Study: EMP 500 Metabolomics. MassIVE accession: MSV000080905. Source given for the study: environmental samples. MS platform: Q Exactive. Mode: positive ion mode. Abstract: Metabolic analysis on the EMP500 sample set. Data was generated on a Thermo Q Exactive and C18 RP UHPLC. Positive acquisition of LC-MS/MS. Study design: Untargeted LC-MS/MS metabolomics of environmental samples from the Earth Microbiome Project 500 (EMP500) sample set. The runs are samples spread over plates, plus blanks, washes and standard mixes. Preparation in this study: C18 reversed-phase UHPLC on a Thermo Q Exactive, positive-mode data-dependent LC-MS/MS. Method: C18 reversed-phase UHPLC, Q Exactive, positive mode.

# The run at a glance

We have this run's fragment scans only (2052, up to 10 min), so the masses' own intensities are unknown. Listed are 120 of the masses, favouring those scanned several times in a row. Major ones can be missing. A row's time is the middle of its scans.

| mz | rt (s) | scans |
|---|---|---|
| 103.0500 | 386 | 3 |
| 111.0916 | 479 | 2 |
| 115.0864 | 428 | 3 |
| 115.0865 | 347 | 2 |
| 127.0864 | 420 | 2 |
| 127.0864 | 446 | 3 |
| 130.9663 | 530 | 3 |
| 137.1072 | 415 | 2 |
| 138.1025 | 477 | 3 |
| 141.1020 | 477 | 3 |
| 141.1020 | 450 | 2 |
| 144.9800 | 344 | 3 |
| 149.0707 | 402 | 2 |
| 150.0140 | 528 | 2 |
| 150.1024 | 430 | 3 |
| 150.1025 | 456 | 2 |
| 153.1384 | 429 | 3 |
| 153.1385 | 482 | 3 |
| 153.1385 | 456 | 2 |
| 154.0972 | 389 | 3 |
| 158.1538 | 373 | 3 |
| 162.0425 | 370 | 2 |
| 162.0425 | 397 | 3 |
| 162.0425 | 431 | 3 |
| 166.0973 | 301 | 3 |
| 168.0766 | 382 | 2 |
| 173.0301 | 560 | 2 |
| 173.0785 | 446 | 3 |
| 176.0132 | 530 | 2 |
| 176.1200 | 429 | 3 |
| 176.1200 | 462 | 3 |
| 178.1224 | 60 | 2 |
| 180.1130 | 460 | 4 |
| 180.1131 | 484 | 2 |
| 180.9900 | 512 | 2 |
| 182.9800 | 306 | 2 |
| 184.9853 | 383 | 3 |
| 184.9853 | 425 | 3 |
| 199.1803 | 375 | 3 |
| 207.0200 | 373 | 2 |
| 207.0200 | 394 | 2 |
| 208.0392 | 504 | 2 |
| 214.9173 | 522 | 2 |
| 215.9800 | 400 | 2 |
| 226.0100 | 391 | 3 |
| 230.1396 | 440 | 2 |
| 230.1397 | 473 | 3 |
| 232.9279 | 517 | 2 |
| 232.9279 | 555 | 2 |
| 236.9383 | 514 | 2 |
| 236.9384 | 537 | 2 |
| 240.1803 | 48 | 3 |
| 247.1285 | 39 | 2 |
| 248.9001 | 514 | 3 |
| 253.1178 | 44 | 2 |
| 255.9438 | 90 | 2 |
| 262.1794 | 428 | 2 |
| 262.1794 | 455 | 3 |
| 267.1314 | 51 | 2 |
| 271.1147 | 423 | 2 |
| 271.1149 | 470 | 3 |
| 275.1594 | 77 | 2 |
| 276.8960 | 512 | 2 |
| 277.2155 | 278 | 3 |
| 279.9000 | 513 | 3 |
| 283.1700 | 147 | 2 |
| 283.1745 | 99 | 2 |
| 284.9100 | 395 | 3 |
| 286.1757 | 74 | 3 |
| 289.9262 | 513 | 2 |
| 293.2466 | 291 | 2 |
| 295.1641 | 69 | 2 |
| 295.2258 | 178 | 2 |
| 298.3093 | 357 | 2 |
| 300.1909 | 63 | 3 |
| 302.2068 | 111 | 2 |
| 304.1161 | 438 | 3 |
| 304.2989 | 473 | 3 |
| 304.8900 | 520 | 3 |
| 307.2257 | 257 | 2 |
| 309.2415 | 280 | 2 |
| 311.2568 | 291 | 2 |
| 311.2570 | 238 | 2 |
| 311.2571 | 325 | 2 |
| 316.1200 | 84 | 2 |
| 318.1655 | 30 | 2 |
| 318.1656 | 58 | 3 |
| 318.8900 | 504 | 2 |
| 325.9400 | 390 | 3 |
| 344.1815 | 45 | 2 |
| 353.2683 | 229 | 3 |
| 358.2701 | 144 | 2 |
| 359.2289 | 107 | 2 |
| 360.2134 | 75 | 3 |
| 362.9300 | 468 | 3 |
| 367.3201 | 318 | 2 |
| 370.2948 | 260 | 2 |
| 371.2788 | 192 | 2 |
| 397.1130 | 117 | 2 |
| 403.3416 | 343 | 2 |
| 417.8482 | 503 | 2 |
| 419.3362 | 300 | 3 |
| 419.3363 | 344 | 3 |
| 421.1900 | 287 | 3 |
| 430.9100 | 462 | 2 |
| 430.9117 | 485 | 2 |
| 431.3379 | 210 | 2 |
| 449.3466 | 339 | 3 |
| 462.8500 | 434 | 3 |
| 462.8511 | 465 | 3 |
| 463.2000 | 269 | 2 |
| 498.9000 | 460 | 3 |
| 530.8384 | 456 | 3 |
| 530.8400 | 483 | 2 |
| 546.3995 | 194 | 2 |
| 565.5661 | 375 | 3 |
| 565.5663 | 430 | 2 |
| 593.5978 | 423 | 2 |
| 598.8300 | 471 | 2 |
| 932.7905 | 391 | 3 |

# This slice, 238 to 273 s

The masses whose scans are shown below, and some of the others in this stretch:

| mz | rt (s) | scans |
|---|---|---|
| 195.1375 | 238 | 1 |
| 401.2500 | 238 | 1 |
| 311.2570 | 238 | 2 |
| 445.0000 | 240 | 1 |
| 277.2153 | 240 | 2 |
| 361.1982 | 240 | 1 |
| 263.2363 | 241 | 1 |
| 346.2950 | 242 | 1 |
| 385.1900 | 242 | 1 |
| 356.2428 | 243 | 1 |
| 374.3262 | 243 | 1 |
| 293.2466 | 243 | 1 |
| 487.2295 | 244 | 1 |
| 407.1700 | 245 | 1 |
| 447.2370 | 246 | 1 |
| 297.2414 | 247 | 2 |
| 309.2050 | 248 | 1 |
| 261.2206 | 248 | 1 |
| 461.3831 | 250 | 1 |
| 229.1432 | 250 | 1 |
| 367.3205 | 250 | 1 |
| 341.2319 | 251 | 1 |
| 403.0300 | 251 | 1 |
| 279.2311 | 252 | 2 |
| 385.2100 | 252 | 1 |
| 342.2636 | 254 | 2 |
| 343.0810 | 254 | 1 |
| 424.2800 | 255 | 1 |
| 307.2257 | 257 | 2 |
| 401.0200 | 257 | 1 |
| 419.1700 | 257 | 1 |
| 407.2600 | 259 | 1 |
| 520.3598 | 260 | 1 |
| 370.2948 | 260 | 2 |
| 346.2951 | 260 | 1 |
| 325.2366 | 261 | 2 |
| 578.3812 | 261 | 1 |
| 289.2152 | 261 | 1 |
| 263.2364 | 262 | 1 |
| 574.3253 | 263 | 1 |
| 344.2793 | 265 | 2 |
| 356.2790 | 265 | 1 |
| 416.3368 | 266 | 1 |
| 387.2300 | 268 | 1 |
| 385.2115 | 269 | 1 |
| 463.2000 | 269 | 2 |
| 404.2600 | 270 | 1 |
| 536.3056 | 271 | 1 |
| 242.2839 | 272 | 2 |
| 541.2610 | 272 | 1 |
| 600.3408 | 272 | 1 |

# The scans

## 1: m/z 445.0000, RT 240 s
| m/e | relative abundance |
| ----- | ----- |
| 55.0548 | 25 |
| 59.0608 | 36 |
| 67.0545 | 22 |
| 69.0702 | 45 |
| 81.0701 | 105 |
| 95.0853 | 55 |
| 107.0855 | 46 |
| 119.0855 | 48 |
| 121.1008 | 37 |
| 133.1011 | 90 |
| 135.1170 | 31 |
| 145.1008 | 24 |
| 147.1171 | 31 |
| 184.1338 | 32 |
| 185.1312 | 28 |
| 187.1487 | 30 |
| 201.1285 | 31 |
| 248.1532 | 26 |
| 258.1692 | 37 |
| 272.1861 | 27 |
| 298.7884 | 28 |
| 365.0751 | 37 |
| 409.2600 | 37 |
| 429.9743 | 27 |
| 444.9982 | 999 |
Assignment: Small ions: 147.1171 C11H15+, 145.1008 C11H13+, 135.1170 C10H15+, 133.1011 C10H13+, 121.1008 C9H13+, 119.0855 C9H11+, 107.0855 C8H11+, 95.0853 C7H11+, 81.0701 C6H9+, 69.0702 C5H9+, 67.0545 C5H7+, 59.0608 C2H7N2+, 55.0548 C4H7+. Formula: undetermined. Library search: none.

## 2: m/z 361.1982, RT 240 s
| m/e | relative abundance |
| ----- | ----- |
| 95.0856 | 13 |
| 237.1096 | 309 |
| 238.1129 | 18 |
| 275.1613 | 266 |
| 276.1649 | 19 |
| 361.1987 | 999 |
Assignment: Ion C19H30NaO5+, likely [M+Na]+ of C19H30O5; structure open. (p = 0.96).
Fragment ions: 95.0856 C7H11+; 237.1096 C11H18NaO4+ (loss of C8H12O); 275.1613 C15H24NaO3+ (loss of C4H6O2); 361.1987 C19H30NaO5+ (precursor)

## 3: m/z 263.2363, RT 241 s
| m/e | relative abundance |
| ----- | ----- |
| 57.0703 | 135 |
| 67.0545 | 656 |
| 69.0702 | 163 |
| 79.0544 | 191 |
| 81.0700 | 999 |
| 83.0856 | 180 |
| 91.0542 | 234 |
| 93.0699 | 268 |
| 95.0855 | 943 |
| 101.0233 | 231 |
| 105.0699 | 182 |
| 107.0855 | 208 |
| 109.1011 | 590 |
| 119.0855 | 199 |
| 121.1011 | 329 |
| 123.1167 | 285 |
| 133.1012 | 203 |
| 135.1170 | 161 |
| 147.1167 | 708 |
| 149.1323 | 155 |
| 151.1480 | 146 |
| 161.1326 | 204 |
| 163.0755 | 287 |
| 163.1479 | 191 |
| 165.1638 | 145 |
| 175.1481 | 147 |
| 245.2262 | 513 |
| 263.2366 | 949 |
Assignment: The ion is C18H31O+. (p = 1.00). Likely class: Fatty Acyls.
Fragment ions: 57.0703 C4H9+; 67.0545 C5H7+ (loss of C13H24O); 69.0702 C5H9+ (loss of C13H22O); 79.0544 C6H7+ (loss of C12H24O); 81.0700 C6H9+ (loss of C12H22O); 83.0856 C6H11+ (loss of C12H20O); 91.0542 C7H7+ (loss of C11H24O); 93.0699 C7H9+ (loss of C11H22O); 95.0855 C7H11+ (loss of C11H20O); 105.0699 C8H9+ (loss of C10H22O); 107.0855 C8H11+ (loss of C10H20O); 109.1011 C8H13+ (loss of C10H18O); 119.0855 C9H11+ (loss of C9H20O); 121.1011 C9H13+ (loss of C9H18O); 123.1167 C9H15+ (loss of C9H16O); 133.1012 C10H13+ (loss of C8H18O); 135.1170 C10H15+ (loss of C8H16O); 147.1167 C11H15+ (loss of C7H16O); 149.1323 C11H17+ (loss of C7H14O); 151.1480 C11H19+ (loss of C7H12O); 161.1326 C12H17+ (loss of C6H14O); 163.1479 C12H19+ (loss of C6H12O); 165.1638 C12H21+ (loss of C6H10O); 175.1481 C13H19+ (loss of C5H12O); 245.2262 C18H29+ (loss of H2O); 263.2366 C18H31O+ (precursor)

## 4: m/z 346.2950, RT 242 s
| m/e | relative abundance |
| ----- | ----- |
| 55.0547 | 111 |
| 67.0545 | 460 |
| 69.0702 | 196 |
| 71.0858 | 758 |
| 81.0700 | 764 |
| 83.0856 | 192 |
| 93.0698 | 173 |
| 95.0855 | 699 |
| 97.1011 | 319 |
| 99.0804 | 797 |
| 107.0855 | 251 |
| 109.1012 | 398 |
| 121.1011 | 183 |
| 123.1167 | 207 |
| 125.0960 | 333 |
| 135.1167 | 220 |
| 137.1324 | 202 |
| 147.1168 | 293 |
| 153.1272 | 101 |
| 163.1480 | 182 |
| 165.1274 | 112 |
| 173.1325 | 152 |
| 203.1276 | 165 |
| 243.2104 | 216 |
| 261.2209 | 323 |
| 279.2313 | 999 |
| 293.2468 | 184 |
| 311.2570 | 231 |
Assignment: Tentatively the lipid FA 19:1;O2 (C19H36O4, [M+NH4]+). (p = 0.68).
Fragment ions: 55.0547 C4H7+; 67.0545 C5H7+; 69.0702 C5H9+; 71.0858 C5H11+; 81.0700 C6H9+; 83.0856 C6H11+; 93.0698 C7H9+; 95.0855 C7H11+; 97.1011 C7H13+; 99.0804 C6H11O+; 107.0855 C8H11+; 109.1012 C8H13+; 121.1011 C9H13+; 123.1167 C9H15+; 125.0960 C8H13O+; 135.1167 C10H15+; 137.1324 C10H17+; 147.1168 C11H15+; 153.1272 C10H17O+; 163.1480 C12H19+; 165.1274 C11H17O+; 173.1325 C13H17+; 203.1276 C10H19O4+ (loss of C9H21N); 243.2104 C18H27+; 261.2209 C18H29O+; 279.2313 C18H31O2+; 293.2468 C19H33O2+ (loss of 2 H2O + NH3); 311.2570 C19H35O3+ (loss of H2O + NH3)

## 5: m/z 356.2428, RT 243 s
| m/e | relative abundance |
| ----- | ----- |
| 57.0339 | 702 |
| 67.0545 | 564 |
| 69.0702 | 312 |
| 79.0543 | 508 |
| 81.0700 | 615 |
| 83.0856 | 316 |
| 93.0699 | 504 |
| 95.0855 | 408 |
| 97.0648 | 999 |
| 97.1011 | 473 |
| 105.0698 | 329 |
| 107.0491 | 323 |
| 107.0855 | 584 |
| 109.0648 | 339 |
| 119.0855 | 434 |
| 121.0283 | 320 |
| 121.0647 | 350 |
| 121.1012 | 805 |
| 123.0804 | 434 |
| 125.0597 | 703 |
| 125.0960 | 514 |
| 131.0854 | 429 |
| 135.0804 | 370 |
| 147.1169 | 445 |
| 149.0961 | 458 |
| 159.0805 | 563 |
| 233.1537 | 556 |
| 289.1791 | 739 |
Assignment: Appears at about the same time as scan 2, and the two masses fit one molecule, C19H30O5, as [M+Na]+ there and [M+NH4]+ here. So this ion is probably C19H34NO5+.
Fragment ions: 57.0339 C3H5O+; 67.0545 C5H7+; 69.0702 C5H9+; 79.0543 C6H7+; 81.0700 C6H9+; 83.0856 C6H11+; 93.0699 C7H9+; 95.0855 C7H11+; 97.0648 C6H9O+; 97.1011 C7H13+; 105.0698 C8H9+; 107.0491 C7H7O+; 107.0855 C8H11+; 109.0648 C7H9O+; 119.0855 C9H11+; 121.0283 C7H5O2+; 121.0647 C8H9O+; 121.1012 C9H13+; 123.0804 C8H11O+; 125.0597 C7H9O2+; 125.0960 C8H13O+; 131.0854 C10H11+; 135.0804 C9H11O+; 147.1169 C11H15+; 149.0961 C10H13O+; 159.0805 C11H11O+; 289.1791 C18H25O3+

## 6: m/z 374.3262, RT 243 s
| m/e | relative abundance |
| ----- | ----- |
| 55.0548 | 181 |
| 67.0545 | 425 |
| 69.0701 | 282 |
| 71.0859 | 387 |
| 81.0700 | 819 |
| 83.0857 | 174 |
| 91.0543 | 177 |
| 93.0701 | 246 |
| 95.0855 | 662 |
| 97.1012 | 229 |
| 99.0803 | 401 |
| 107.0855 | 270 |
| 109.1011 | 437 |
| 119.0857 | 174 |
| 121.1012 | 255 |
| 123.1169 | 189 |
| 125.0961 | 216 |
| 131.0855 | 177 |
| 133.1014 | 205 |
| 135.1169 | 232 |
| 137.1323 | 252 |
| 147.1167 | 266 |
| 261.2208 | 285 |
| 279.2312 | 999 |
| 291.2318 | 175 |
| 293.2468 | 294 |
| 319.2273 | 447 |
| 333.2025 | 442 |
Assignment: Ion C21H44NO4+, likely [M+NH4]+ of C21H40O4; structure open. (p = 0.87).
Fragment ions: 55.0548 C4H7+; 67.0545 C5H7+; 69.0701 C5H9+; 71.0859 C5H11+; 81.0700 C6H9+; 83.0857 C6H11+; 91.0543 C7H7+; 93.0701 C7H9+; 95.0855 C7H11+; 97.1012 C7H13+; 99.0803 C6H11O+; 107.0855 C8H11+; 109.1011 C8H13+; 119.0857 C9H11+; 121.1012 C9H13+; 123.1169 C9H15+; 125.0961 C8H13O+; 131.0855 C10H11+; 133.1014 C10H13+; 135.1169 C10H15+; 137.1323 C10H17+; 147.1167 C11H15+; 261.2208 C18H29O+; 279.2312 C18H31O2+; 293.2468 C19H33O2+

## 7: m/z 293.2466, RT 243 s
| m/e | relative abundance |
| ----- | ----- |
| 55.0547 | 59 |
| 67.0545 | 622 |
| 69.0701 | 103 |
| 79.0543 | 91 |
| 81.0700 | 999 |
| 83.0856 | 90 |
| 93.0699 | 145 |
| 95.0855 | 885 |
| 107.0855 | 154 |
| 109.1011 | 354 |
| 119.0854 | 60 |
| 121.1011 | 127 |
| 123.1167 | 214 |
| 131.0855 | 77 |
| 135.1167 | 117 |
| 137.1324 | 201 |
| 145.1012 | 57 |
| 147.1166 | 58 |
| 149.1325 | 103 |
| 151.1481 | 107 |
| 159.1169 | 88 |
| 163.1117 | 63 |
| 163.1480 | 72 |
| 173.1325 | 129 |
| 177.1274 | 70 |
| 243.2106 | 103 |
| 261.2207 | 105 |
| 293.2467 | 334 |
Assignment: Comes out with scan 4, and the two masses fit one molecule, C19H36O4, as [M+NH4]+ there and [M+H-2H2O]+ here. The ion is then C19H33O2+.
Fragment ions: 55.0547 C4H7+; 67.0545 C5H7+; 69.0701 C5H9+; 79.0543 C6H7+; 81.0700 C6H9+; 83.0856 C6H11+; 93.0699 C7H9+; 95.0855 C7H11+ (loss of C12H22O2); 107.0855 C8H11+ (loss of C11H22O2); 109.1011 C8H13+ (loss of C11H20O2); 119.0854 C9H11+ (loss of C10H22O2); 121.1011 C9H13+ (loss of C10H20O2); 123.1167 C9H15+ (loss of C10H18O2); 131.0855 C10H11+; 135.1167 C10H15+ (loss of C9H18O2); 137.1324 C10H17+ (loss of C9H16O2); 145.1012 C11H13+; 147.1166 C11H15+ (loss of C8H18O2); 149.1325 C11H17+ (loss of C8H16O2); 151.1481 C11H19+ (loss of C8H14O2); 159.1169 C12H15+; 163.1117 C11H15O+ (loss of C8H18O); 163.1480 C12H19+ (loss of C7H14O2); 177.1274 C12H17O+ (loss of C7H16O); 243.2106 C18H27+; 261.2207 C18H29O+ (loss of CH4O); 293.2467 C19H33O2+ (precursor)

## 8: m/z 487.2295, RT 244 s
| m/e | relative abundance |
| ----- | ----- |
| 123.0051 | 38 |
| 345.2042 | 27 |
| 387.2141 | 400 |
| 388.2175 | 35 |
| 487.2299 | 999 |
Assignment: Ion C25H36NaO8+, likely [M+Na]+ of C25H36O8; structure open. (p = 0.98).
Fragment ions: 123.0051 C4H4NaO3+; 387.2141 C21H32NaO5+ (loss of C4H4O3); 487.2299 C25H36NaO8+ (precursor)

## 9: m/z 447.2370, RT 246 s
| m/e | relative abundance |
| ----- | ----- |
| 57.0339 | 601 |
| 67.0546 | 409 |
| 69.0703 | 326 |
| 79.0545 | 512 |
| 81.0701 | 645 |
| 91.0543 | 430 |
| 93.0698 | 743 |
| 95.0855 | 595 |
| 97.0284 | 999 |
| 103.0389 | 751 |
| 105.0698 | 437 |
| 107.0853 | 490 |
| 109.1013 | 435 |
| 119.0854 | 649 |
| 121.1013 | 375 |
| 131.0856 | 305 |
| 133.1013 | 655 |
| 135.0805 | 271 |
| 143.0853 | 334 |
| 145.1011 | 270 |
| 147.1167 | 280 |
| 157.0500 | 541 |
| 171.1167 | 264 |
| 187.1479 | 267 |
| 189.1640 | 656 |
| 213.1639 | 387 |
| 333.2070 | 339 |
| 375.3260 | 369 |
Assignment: The ion is C25H35O7+. (p = 1.00).
Fragment ions: 57.0339 C3H5O+; 67.0546 C5H7+; 69.0703 C5H9+; 79.0545 C6H7+; 81.0701 C6H9+; 91.0543 C7H7+; 93.0698 C7H9+; 95.0855 C7H11+; 97.0284 C5H5O2+; 103.0389 C4H7O3+; 105.0698 C8H9+; 107.0853 C8H11+; 109.1013 C8H13+; 119.0854 C9H11+; 121.1013 C9H13+; 131.0856 C10H11+; 133.1013 C10H13+; 135.0805 C9H11O+; 143.0853 C11H11+; 145.1011 C11H13+; 147.1167 C11H15+; 157.0500 C7H9O4+; 171.1167 C13H15+; 187.1479 C14H19+; 189.1640 C14H21+; 213.1639 C16H21+; 333.2070 C20H29O4+ (loss of C5H6O3)

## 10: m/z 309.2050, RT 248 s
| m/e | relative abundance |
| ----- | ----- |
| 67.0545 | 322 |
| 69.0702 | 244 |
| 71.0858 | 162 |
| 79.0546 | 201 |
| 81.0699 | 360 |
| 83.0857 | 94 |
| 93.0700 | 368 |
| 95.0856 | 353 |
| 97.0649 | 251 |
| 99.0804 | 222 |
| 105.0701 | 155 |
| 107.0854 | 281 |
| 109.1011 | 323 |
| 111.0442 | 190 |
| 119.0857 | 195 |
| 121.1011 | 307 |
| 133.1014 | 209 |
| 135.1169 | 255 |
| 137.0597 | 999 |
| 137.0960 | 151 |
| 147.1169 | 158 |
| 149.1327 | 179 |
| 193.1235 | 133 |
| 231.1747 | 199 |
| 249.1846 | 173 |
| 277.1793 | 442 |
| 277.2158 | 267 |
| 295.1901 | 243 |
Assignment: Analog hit: FA 18:3;O | [M+H]+ | delta +13.9793 | +O -H2. Likely C18H28O4, observed as [M+H]+. Treat the relationship as a lead only.
Fragment ions: 67.0545 C5H7+; 69.0702 C5H9+; 71.0858 C5H11+; 79.0546 C6H7+; 81.0699 C6H9+; 83.0857 C6H11+; 93.0700 C7H9+; 95.0856 C7H11+; 97.0649 C6H9O+; 99.0804 C6H11O+; 105.0701 C8H9+; 107.0854 C8H11+; 109.1011 C8H13+; 111.0442 C6H7O2+ (loss of C12H22O2); 119.0857 C9H11+ (loss of C9H18O4); 121.1011 C9H13+ (loss of C9H16O4); 133.1014 C10H13+ (loss of C8H16O4); 135.1169 C10H15+ (loss of C8H14O4); 137.0597 C8H9O2+ (loss of C10H20O2); 137.0960 C9H13O+ (loss of C9H16O3); 147.1169 C11H15+ (loss of C7H14O4); 149.1327 C11H17+ (loss of C7H12O4)

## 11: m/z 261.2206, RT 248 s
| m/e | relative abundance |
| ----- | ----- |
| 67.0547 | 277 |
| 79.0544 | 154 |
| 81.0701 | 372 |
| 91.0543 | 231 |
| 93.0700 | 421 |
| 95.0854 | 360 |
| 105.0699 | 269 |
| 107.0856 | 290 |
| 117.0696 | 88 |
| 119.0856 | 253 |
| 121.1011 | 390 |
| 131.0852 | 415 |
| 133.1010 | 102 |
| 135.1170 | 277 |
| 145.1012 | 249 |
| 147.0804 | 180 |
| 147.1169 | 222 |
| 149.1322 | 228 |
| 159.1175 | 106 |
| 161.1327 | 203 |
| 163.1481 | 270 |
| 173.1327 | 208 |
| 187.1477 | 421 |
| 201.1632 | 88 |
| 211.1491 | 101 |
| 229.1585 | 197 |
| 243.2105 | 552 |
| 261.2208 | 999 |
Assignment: The ion is C18H29O+. (p = 1.00). Likely class: Fatty Acyls.
Fragment ions: 67.0547 C5H7+ (loss of C13H22O); 79.0544 C6H7+ (loss of C12H22O); 81.0701 C6H9+ (loss of C12H20O); 91.0543 C7H7+ (loss of C11H22O); 93.0700 C7H9+ (loss of C11H20O); 95.0854 C7H11+ (loss of C11H18O); 105.0699 C8H9+ (loss of C10H20O); 107.0856 C8H11+ (loss of C10H18O); 117.0696 C9H9+ (loss of C9H20O); 119.0856 C9H11+ (loss of C9H18O); 121.1011 C9H13+ (loss of C9H16O); 131.0852 C10H11+ (loss of C8H18O); 133.1010 C10H13+ (loss of C8H16O); 135.1170 C10H15+ (loss of C8H14O); 145.1012 C11H13+ (loss of C7H16O); 147.0804 C10H11O+ (loss of C8H18); 147.1169 C11H15+ (loss of C7H14O); 149.1322 C11H17+ (loss of C7H12O); 159.1175 C12H15+ (loss of C6H14O); 161.1327 C12H17+ (loss of C6H12O); 163.1481 C12H19+ (loss of C6H10O); 173.1327 C13H17+ (loss of C5H12O); 187.1477 C14H19+ (loss of C4H10O); 201.1632 C15H21+ (loss of C3H8O); 243.2105 C18H27+ (loss of H2O); 261.2208 C18H29O+ (precursor)

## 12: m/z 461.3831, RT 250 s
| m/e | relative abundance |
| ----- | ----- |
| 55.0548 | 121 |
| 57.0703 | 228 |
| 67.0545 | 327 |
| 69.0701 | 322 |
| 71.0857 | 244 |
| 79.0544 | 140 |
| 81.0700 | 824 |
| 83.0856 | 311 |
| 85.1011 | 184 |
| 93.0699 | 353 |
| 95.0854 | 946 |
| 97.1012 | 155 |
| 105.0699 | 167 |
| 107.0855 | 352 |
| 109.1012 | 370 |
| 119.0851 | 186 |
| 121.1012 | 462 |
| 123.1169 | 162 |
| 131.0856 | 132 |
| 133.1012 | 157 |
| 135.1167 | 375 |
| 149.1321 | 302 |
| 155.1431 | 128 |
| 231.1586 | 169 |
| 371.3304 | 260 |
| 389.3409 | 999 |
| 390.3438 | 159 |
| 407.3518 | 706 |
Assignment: Ion C26H53O6+, likely [M+H]+ of C26H52O6; structure open. (p = 0.94).
Candidates for C26H52O6 [M+H]+, with the chance of each: CCCCCCCCCC(O)C(O)CCC(O)C(O)CCCCCCCCCCC(=O)O (in silico) (0.09); 2,16,17,21-tetrahydroxyhexacosanoic acid, CCCCCC(O)CCCC(O)C(O)CCCCCCCCCCCCCC(O)C(=O)O (0.05); none of these (0.86)
Fragment ions: 55.0548 C4H7+; 57.0703 C4H9+; 67.0545 C5H7+; 69.0701 C5H9+; 71.0857 C5H11+; 79.0544 C6H7+; 81.0700 C6H9+; 83.0856 C6H11+; 85.1011 C6H13+; 93.0699 C7H9+; 95.0854 C7H11+; 97.1012 C7H13+; 105.0699 C8H9+; 107.0855 C8H11+; 109.1012 C8H13+; 119.0851 C9H11+; 121.1012 C9H13+; 123.1169 C9H15+; 131.0856 C10H11+; 133.1012 C10H13+; 135.1167 C10H15+; 149.1321 C11H17+; 155.1431 C10H19O+; 231.1586 C12H23O4+; 371.3304 C26H43O+; 389.3409 C26H45O2+; 407.3518 C26H47O3+ (loss of 3 H2O)

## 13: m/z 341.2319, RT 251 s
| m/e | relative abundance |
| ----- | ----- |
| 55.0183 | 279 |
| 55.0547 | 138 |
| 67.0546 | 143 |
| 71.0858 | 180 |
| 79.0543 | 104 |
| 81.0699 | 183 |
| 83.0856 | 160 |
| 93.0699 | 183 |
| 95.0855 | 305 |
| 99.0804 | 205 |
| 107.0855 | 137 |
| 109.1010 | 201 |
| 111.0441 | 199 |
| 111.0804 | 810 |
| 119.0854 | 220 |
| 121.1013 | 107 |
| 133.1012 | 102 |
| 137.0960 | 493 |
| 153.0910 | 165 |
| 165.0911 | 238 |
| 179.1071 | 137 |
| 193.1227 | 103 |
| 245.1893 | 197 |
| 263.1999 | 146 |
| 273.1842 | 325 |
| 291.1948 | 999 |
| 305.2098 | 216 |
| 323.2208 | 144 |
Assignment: The ion is C19H33O5+. (p = 0.99).
Fragment ions: 55.0183 C3H3O+; 55.0547 C4H7+; 67.0546 C5H7+; 71.0858 C5H11+; 79.0543 C6H7+; 81.0699 C6H9+; 83.0856 C6H11+; 93.0699 C7H9+; 95.0855 C7H11+; 99.0804 C6H11O+; 107.0855 C8H11+; 109.1010 C8H13+; 111.0441 C6H7O2+; 111.0804 C7H11O+; 119.0854 C9H11+; 121.1013 C9H13+; 133.1012 C10H13+; 137.0960 C9H13O+; 153.0910 C9H13O2+ (loss of C10H20O3); 165.0911 C10H13O2+ (loss of C9H20O3); 179.1071 C11H15O2+ (loss of C8H18O3); 193.1227 C12H17O2+ (loss of C7H16O3); 245.1893 C17H25O+; 263.1999 C17H27O2+ (loss of C2H6O3); 273.1842 C18H25O2+; 291.1948 C18H27O3+; 305.2098 C19H29O3+ (loss of 2 H2O); 323.2208 C19H31O4+ (loss of H2O)

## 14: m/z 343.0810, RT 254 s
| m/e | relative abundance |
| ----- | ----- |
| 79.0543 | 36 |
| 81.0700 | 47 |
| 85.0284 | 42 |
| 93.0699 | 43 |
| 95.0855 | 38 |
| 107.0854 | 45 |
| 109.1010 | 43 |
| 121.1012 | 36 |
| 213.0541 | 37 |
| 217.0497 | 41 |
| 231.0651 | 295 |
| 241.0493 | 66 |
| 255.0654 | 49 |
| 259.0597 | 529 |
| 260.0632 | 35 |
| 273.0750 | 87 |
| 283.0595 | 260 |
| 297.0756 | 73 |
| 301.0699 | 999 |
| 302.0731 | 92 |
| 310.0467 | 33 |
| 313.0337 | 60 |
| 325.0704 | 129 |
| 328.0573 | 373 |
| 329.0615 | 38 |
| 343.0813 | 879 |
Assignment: The ion is C18H15O7+. (p = 1.00).
Fragment ions: 81.0700 C6H9+; 85.0284 C4H5O2+; 93.0699 C7H9+; 217.0497 C12H9O4+ (loss of C6H6O3); 231.0651 C13H11O4+ (loss of C5H4O3); 241.0493 C14H9O4+ (loss of C4H6O3); 255.0654 C15H11O4+ (loss of C3H4O3); 259.0597 C14H11O5+ (loss of C4H4O2); 273.0750 C15H13O5+ (loss of C3H2O2); 283.0595 C16H11O5+ (loss of C2H4O2); 297.0756 C17H13O5+ (loss of CH2O2); 301.0699 C16H13O6+ (loss of C2H2O); 313.0337 C16H9O7+ (loss of C2H6); 325.0704 C18H13O6+ (loss of H2O); 328.0573 C17H12O7+•; 343.0813 C18H15O7+ (precursor)

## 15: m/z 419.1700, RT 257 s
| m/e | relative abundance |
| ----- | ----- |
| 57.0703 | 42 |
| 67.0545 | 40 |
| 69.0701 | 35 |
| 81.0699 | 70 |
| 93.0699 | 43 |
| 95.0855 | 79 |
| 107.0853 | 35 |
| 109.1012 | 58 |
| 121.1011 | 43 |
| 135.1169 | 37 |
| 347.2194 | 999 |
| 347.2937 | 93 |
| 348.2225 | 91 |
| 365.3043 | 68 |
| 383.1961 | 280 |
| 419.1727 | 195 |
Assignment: Small ions: 109.1012 C8H13+, 95.0855 C7H11+, 81.0699 C6H9+. Formula: undetermined. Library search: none.

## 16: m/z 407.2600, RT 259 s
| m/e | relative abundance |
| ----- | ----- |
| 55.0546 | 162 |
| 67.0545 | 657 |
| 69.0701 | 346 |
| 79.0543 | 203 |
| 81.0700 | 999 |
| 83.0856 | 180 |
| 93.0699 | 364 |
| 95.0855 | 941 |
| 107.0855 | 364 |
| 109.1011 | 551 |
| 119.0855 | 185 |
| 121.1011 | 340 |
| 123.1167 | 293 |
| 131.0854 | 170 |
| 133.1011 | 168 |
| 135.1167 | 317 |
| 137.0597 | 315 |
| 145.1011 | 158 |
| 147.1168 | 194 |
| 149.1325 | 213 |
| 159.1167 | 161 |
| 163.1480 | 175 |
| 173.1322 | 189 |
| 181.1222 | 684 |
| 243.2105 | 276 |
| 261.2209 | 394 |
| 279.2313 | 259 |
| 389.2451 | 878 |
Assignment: Small ions: 173.1322 C13H17+, 163.1480 C12H19+, 159.1167 C12H15+, 149.1325 C11H17+, 147.1168 C11H15+, 145.1011 C11H13+, 135.1167 C10H15+, 133.1011 C10H13+, 131.0854 C10H11+, 123.1167 C9H15+, 121.1011 C9H13+, 119.0855 C9H11+, 109.1011 C8H13+, 107.0855 C8H11+, 95.0855 C7H11+, 93.0699 C7H9+, 83.0856 C6H11+, 81.0700 C6H9+, 79.0543 C6H7+, 69.0701 C5H9+, 67.0545 C5H7+, 55.0546 C4H7+. Formula: undetermined. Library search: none.

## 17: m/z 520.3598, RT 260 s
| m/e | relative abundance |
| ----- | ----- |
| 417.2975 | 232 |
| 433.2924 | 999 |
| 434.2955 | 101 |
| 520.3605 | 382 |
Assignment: Tentative composition C30H50NO6+. This scan alone may not settle the call. (p = 0.74).
Fragment ions: 417.2975 C26H41O4+ (loss of C4H9NO2); 433.2924 C26H41O5+ (loss of C4H9NO); 520.3605 C30H50NO6+ (precursor)

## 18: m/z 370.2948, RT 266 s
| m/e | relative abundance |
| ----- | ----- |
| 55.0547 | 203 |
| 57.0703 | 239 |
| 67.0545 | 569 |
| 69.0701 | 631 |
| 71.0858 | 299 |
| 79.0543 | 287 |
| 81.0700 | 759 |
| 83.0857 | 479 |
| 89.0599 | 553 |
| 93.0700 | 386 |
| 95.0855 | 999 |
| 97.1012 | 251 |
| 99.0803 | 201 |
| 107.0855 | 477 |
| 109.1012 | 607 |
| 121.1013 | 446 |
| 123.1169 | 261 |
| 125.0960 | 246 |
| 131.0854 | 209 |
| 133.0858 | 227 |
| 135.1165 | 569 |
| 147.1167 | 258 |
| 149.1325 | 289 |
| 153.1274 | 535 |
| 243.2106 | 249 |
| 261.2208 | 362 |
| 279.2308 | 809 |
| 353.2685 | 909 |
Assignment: Ion C21H40NO4+, likely [M+NH4]+ of C21H36O4; structure open. (p = 0.91).
Candidates for C21H36O4 [M+NH4]+, with the chance of each: CCCCCC1OC1CC=CCCCCCCCC(=O)OCC1CO1 (in silico) (0.09); none of these (0.91)
Fragment ions: 55.0547 C4H7+; 57.0703 C4H9+; 67.0545 C5H7+; 69.0701 C5H9+; 71.0858 C5H11+; 79.0543 C6H7+; 81.0700 C6H9+; 83.0857 C6H11+; 93.0700 C7H9+; 95.0855 C7H11+; 97.1012 C7H13+; 99.0803 C6H11O+; 107.0855 C8H11+; 109.1012 C8H13+; 121.1013 C9H13+; 123.1169 C9H15+; 125.0960 C8H13O+; 131.0854 C10H11+; 135.1165 C10H15+; 147.1167 C11H15+; 149.1325 C11H17+; 153.1274 C10H17O+; 243.2106 C18H27+; 261.2208 C18H29O+; 279.2308 C18H31O2+ (loss of C3H9NO2); 353.2685 C21H37O4+ (loss of NH3)

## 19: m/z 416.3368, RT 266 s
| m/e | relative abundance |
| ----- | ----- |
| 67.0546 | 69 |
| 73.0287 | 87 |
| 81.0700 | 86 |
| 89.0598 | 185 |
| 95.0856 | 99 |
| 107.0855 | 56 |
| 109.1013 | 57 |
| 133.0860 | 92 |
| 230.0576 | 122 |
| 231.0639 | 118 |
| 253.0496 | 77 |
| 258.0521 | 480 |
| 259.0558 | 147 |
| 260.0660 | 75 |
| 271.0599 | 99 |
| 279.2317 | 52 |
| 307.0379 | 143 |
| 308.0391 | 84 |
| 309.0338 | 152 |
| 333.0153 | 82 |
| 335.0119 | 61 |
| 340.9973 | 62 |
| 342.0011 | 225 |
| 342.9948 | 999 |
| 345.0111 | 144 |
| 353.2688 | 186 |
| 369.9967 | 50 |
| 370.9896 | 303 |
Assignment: Tentative composition C23H46NO5+. This scan alone may not settle the call. Some main peaks are unassigned, so the spectrum may be mixed.

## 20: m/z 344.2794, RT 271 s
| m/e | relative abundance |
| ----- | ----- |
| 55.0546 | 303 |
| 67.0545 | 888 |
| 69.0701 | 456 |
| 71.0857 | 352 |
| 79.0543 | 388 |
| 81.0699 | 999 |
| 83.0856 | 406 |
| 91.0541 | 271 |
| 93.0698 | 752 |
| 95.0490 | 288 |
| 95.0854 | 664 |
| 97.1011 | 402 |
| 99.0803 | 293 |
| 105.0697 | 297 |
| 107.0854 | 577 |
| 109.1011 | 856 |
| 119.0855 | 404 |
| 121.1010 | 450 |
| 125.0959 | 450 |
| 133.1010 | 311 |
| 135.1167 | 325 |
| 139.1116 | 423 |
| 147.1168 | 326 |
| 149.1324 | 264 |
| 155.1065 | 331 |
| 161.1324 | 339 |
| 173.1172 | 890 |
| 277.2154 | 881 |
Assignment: Ion C19H38NO4+, likely [M+NH4]+ of C19H34O4; structure open. (p = 0.98). Likely class: Fatty Acyls.
Fragment ions: 55.0546 C4H7+; 67.0545 C5H7+; 69.0701 C5H9+; 71.0857 C5H11+; 79.0543 C6H7+; 81.0699 C6H9+; 83.0856 C6H11+; 91.0541 C7H7+; 93.0698 C7H9+; 95.0490 C6H7O+; 95.0854 C7H11+; 97.1011 C7H13+; 99.0803 C6H11O+; 105.0697 C8H9+; 107.0854 C8H11+; 109.1011 C8H13+; 119.0855 C9H11+; 121.1010 C9H13+; 125.0959 C8H13O+; 133.1010 C10H13+; 135.1167 C10H15+; 139.1116 C9H15O+; 147.1168 C11H15+; 149.1324 C11H17+; 155.1065 C9H15O2+ (loss of C10H23NO2); 161.1324 C12H17+; 173.1172 C9H17O3+ (loss of C10H21NO); 277.2154 C18H29O2+

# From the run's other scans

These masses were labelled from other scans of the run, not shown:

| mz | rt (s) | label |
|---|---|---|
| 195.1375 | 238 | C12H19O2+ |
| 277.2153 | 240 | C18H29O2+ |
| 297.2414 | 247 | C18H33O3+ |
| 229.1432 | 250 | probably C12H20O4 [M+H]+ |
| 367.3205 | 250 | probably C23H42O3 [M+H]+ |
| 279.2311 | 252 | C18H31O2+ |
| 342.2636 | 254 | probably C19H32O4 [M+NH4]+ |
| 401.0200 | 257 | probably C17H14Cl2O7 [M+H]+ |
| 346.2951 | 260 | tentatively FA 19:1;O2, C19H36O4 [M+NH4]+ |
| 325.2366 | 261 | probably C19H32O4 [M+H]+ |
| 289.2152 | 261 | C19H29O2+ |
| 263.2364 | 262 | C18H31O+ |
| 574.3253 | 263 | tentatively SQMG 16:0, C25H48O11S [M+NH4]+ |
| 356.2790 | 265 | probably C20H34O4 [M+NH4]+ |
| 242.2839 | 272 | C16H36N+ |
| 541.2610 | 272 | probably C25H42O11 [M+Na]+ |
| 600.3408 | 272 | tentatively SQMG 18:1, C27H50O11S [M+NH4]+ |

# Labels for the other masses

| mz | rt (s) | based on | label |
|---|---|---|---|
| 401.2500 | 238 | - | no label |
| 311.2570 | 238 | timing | probably [M+H-H2O]+ of the molecule that gives 346.2950 (tentatively FA 19:1;O2) |
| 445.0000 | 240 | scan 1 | no label |
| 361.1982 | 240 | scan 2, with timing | probably [M+Na]+ of the molecule that gives 356.2428 (C19H30O5) |
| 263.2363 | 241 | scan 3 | C18H31O+ |
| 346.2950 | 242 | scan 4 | tentatively FA 19:1;O2, C19H36O4 [M+NH4]+ |
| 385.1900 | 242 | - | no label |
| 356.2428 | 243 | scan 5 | probably C19H30O5 [M+NH4]+ |
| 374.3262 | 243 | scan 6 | probably C21H40O4 [M+NH4]+ |
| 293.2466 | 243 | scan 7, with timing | probably [M+H-2H2O]+ of the molecule that gives 346.2950 (tentatively FA 19:1;O2) |
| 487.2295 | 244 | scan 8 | probably C25H36O8 [M+Na]+ |
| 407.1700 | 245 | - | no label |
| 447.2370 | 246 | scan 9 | C25H35O7+ |
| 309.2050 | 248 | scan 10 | probably C18H28O4 [M+H]+ |
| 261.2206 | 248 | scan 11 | C18H29O+ |
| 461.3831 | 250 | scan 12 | probably C26H52O6 [M+H]+ |
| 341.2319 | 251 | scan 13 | C19H33O5+ |
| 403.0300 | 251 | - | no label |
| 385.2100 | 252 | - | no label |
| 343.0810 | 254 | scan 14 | C18H15O7+ |
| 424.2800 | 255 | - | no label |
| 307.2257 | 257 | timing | probably [M+H-H2O]+ of the molecule that gives 342.2636 (C19H32O4) |
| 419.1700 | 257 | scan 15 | no label |
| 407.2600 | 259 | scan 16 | no label |
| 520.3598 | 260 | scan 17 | tentatively C30H50NO6+ |
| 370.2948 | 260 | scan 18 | probably C21H36O4 [M+NH4]+ |
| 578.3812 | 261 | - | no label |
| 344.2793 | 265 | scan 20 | probably C19H34O4 [M+NH4]+ |
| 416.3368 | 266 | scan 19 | tentatively C23H46NO5+ (the spectrum may be mixed) |
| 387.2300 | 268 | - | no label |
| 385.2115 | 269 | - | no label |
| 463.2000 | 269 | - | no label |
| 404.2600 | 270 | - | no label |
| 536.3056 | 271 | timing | probably [M+NH4]+ of the molecule that gives 541.2610 (C25H42O11) |

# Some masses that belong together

- At 242 s, 3 masses probably come from one molecule, tentatively FA 19:1;O2 (C19H36O4): 346.2950 [M+NH4]+, 311.2570 [M+H-H2O]+ and 293.2466 [M+H-2H2O]+.
- At 243 s, 2 masses probably come from one molecule, C19H30O5: 356.2428 [M+NH4]+ and 361.1982 [M+Na]+.
- At 254 s, 2 masses probably come from one molecule, C19H32O4: 342.2636 [M+NH4]+ and 307.2257 [M+H-H2O]+.
- At 272 s, 2 masses probably come from one molecule, C25H42O11: 541.2610 [M+Na]+ and 536.3056 [M+NH4]+.